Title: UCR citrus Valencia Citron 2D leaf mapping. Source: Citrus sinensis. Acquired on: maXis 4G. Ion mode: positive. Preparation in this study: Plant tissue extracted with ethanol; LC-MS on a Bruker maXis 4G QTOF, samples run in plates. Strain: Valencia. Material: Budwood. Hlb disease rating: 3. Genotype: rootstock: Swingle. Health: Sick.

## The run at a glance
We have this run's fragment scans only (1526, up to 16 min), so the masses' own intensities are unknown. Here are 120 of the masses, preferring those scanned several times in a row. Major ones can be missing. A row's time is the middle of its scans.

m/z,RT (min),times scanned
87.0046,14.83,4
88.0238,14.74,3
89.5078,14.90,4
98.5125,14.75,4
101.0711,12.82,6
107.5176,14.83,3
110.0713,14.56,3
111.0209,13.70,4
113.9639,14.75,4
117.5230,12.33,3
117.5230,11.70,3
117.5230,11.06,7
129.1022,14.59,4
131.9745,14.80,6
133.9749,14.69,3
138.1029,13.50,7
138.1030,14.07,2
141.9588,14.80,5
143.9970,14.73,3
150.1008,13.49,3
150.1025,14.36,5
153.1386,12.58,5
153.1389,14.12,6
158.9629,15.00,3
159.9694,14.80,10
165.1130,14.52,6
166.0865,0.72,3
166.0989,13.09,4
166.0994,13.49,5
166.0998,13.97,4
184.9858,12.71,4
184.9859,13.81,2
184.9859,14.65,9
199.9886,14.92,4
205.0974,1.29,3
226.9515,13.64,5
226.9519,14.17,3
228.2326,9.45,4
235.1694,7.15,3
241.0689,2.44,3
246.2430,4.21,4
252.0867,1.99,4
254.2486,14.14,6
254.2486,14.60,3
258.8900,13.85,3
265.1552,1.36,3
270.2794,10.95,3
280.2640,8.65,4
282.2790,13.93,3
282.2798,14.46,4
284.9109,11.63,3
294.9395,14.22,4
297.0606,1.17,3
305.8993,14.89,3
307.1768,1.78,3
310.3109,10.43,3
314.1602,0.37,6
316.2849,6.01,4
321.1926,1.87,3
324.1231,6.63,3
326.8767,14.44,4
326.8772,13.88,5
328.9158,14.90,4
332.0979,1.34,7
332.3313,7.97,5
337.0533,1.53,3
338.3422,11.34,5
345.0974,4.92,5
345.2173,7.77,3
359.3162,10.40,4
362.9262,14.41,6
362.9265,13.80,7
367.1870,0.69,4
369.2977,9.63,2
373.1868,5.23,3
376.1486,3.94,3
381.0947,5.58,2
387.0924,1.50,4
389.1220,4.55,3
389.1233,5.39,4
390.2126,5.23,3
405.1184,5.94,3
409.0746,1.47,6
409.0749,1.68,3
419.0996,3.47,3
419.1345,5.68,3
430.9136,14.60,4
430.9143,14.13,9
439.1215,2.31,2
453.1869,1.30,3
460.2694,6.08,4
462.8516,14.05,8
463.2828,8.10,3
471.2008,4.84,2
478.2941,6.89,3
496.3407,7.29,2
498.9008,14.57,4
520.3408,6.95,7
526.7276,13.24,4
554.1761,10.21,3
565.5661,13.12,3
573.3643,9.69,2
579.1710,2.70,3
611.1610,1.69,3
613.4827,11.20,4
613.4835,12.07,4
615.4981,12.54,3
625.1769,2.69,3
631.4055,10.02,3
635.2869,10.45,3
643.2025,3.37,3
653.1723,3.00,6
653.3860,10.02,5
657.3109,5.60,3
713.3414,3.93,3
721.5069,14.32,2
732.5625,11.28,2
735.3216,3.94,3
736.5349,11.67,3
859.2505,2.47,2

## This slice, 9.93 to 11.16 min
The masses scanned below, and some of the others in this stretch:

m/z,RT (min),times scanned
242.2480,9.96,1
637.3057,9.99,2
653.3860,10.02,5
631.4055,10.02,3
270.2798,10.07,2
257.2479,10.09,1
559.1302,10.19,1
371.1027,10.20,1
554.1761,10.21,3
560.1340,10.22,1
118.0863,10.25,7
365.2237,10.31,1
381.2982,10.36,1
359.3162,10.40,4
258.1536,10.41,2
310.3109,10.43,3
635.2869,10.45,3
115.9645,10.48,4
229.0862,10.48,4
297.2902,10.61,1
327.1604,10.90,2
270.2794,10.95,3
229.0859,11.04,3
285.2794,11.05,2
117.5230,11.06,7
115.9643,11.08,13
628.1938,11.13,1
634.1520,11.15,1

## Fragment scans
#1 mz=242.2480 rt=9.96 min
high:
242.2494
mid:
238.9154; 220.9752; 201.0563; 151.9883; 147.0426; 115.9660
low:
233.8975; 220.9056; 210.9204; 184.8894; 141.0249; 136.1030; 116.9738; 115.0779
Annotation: Tentative composition C15H32NO+. A better scan would help confirm this.

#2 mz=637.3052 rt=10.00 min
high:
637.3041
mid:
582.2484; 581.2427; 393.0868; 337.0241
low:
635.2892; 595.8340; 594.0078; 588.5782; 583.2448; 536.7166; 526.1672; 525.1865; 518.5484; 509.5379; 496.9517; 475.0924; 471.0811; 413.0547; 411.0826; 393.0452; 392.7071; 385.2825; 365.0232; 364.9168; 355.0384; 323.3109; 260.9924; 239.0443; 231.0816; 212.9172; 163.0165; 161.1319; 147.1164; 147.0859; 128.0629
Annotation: Tentative composition C23H46N6NaO13+. A better scan would help confirm this. (p = 0.71).
Fragment ions: 147.1164 C11H15+; 161.1319 C12H17+; 355.0384 C8H11N4O12+; 411.0826 C11H20N2NaO13+; 581.2427 C19H38N6NaO13+ (C4H8 lost); 637.3041 precursor

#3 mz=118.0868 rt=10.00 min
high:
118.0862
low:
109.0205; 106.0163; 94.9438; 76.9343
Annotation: Tentative composition C5H12NO2+.

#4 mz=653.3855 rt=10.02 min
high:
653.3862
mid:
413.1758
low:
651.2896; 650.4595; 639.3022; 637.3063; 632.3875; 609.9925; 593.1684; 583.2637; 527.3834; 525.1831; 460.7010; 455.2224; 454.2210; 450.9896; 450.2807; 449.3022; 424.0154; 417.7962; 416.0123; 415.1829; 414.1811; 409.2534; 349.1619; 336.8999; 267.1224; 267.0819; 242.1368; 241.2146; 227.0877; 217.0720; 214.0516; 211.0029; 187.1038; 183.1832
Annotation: C33H58NaO11+; most likely C33H58O11 as [M+Na]+. No structure assigned. A better scan would help confirm this. (p = 0.85).
Fragment ions: 217.0720 C9H13O6+; 227.0877 C9H16NaO5+; 241.2146 C15H29O2+; 409.2534 C21H38NaO6+; 413.1758 C18H30NaO9+; 449.3022 C30H41O3+; 455.2224 C21H36NaO9+ (C12H22O2 lost); 527.3834 C26H55O10+ (C7H3NaO lost); 653.3862 precursor

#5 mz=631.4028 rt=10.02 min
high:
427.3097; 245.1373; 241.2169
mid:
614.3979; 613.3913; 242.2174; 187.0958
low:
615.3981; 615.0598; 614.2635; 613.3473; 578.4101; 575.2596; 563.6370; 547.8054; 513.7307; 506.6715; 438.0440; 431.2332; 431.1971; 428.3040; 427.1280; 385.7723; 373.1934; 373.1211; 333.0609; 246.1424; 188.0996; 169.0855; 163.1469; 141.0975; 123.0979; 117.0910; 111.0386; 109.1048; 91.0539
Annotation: Elutes with scan 4, and together they fit one molecule, C33H58O11, as [M+Na]+ there and [M+H]+ here. The ion is then C33H59O11+.
Fragment ions: 91.0539 C7H7+; 163.1469 C12H19+; 169.0855 C9H13O3+; 187.0958 C9H15O4+; 241.2169 C15H29O2+; 245.1373 C12H21O5+; 613.3913 C33H57O10+ (H2O lost)

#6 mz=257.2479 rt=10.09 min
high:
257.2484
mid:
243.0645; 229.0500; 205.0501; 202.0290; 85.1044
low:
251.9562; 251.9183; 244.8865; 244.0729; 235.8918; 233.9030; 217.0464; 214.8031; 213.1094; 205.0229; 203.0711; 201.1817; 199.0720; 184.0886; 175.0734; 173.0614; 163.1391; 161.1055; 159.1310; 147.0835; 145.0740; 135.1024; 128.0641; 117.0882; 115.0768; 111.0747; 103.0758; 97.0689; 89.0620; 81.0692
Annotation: Tentative composition C16H33O2+. A better scan would help confirm this.

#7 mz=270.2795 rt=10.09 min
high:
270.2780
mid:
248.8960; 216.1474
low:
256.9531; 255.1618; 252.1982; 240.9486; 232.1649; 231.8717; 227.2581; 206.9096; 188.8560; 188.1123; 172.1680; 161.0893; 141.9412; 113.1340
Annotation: Tentative composition C17H36NO+. A better scan would help confirm this.

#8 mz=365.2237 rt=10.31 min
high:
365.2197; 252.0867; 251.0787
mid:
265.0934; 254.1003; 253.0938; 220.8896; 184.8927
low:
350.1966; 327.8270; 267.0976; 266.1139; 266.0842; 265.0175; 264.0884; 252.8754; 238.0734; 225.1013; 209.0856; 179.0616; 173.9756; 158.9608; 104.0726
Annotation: Tentative composition C23H29N2O2+.

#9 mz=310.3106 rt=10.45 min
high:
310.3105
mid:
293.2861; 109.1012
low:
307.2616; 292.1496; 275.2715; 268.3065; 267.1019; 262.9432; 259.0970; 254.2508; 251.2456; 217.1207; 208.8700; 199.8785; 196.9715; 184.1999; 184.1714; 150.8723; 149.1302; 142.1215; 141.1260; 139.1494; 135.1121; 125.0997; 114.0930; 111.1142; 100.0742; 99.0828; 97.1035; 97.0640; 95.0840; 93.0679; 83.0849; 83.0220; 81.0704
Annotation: Tentative composition C20H40NO+.

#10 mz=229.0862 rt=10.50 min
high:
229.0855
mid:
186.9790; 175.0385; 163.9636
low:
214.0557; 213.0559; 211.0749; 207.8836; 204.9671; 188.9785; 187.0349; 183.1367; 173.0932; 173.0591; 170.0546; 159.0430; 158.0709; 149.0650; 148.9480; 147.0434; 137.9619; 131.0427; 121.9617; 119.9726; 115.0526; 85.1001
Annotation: The ion is C14H13O3+.

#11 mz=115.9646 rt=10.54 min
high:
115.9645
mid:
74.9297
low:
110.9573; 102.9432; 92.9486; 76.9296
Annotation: Likely inorganic or metal-containing ion. (p = 0.80)

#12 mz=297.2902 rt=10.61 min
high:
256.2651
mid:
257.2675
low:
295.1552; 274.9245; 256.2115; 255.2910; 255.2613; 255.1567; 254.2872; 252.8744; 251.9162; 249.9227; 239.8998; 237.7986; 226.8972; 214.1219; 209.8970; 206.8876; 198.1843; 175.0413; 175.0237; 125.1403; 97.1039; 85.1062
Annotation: Tentative composition C18H37N2O+. A better scan would help confirm this. (p = 0.69).
Fragment ions: 198.1843 C12H24NO+ (C6H13N lost); 256.2651 C16H34NO+ (C2H3N lost)

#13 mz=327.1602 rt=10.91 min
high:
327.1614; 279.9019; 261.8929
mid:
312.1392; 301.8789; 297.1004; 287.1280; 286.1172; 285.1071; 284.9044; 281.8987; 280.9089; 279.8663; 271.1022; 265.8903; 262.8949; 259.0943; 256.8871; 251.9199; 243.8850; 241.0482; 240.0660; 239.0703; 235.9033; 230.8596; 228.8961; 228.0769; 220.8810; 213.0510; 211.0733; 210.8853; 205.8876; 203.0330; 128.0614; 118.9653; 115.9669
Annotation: Tentative composition C20H23O4+. A better scan would help confirm this. Some main peaks are unassigned, so the spectrum may be mixed.

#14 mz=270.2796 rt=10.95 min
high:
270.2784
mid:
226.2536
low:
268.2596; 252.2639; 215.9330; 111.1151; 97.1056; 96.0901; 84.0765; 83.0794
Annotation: Tentative composition C17H36NO+.

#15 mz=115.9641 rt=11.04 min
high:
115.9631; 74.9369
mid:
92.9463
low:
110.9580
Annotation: Likely inorganic or metal-containing ion. (p = 0.80)

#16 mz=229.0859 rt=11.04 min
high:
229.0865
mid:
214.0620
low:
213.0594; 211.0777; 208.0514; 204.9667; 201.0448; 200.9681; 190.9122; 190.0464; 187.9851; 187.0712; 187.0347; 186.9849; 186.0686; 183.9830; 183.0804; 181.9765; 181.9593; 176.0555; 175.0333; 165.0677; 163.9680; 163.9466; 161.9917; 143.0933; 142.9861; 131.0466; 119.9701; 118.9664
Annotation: The ion is C14H13O3+.

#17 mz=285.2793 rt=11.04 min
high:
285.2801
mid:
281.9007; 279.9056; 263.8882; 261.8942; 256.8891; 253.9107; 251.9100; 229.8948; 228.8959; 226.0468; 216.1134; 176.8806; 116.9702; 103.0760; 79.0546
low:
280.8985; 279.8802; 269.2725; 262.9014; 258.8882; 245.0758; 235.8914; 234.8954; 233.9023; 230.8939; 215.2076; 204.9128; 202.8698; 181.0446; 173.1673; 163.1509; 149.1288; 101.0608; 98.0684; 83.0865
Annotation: Tentative composition C18H37O2+. Some main peaks are unassigned, so the spectrum may be mixed.

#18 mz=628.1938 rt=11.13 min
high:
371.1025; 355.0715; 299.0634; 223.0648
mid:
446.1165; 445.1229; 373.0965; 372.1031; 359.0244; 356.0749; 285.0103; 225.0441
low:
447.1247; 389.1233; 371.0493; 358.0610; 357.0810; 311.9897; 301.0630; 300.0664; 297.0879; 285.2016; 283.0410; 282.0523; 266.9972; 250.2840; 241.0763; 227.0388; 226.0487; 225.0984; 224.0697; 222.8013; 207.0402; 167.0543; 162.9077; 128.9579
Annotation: Likely siloxane background ion. (p = 0.95)

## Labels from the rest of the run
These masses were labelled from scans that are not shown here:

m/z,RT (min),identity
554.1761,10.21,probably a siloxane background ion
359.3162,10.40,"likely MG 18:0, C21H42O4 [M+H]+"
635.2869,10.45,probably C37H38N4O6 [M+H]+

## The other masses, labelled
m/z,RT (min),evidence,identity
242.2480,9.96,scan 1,tentatively C15H32NO+
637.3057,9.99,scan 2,tentatively C23H46N6NaO13+
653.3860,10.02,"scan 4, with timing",probably [M+Na]+ of the molecule that gives 631.4055 (C33H58O11)
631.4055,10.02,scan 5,probably C33H58O11 [M+H]+
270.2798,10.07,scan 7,tentatively C17H36NO+
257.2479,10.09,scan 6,tentatively C16H33O2+
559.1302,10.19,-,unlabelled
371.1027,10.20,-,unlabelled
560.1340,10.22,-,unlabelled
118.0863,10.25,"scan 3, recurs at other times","tentatively C5H12NO2+ (perhaps background, or a peak's tail)"
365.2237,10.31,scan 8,tentatively C23H29N2O2+
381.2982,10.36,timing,probably [M+Na]+ of the molecule that gives 359.3162 (likely MG 18:0)
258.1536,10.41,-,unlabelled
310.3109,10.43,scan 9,tentatively C20H40NO+
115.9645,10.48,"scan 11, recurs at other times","probably an inorganic or metal-containing ion (perhaps background, or a peak's tail)"
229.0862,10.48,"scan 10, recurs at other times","probably C14H13O3+ (perhaps background, or a peak's tail)"
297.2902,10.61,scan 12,tentatively C18H37N2O+
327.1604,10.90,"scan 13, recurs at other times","tentatively C20H23O4+ (the spectrum may be mixed) (perhaps background, or a peak's tail)"
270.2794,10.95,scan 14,tentatively C17H36NO+
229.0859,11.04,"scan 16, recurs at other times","probably C14H13O3+ (perhaps background, or a peak's tail)"
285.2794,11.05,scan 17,tentatively C18H37O2+ (the spectrum may be mixed)
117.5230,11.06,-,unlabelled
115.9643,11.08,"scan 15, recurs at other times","probably an inorganic or metal-containing ion (perhaps background, or a peak's tail)"
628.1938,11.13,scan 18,probably a siloxane background ion
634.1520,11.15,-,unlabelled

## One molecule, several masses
- At 10.02 min, 2 masses probably come from one molecule, C33H58O11: 631.4055 [M+H]+ and 653.3860 [M+Na]+.
- At 10.40 min, 2 masses probably come from one molecule, likely MG 18:0 (C21H42O4): 359.3162 [M+H]+ and 381.2982 [M+Na]+.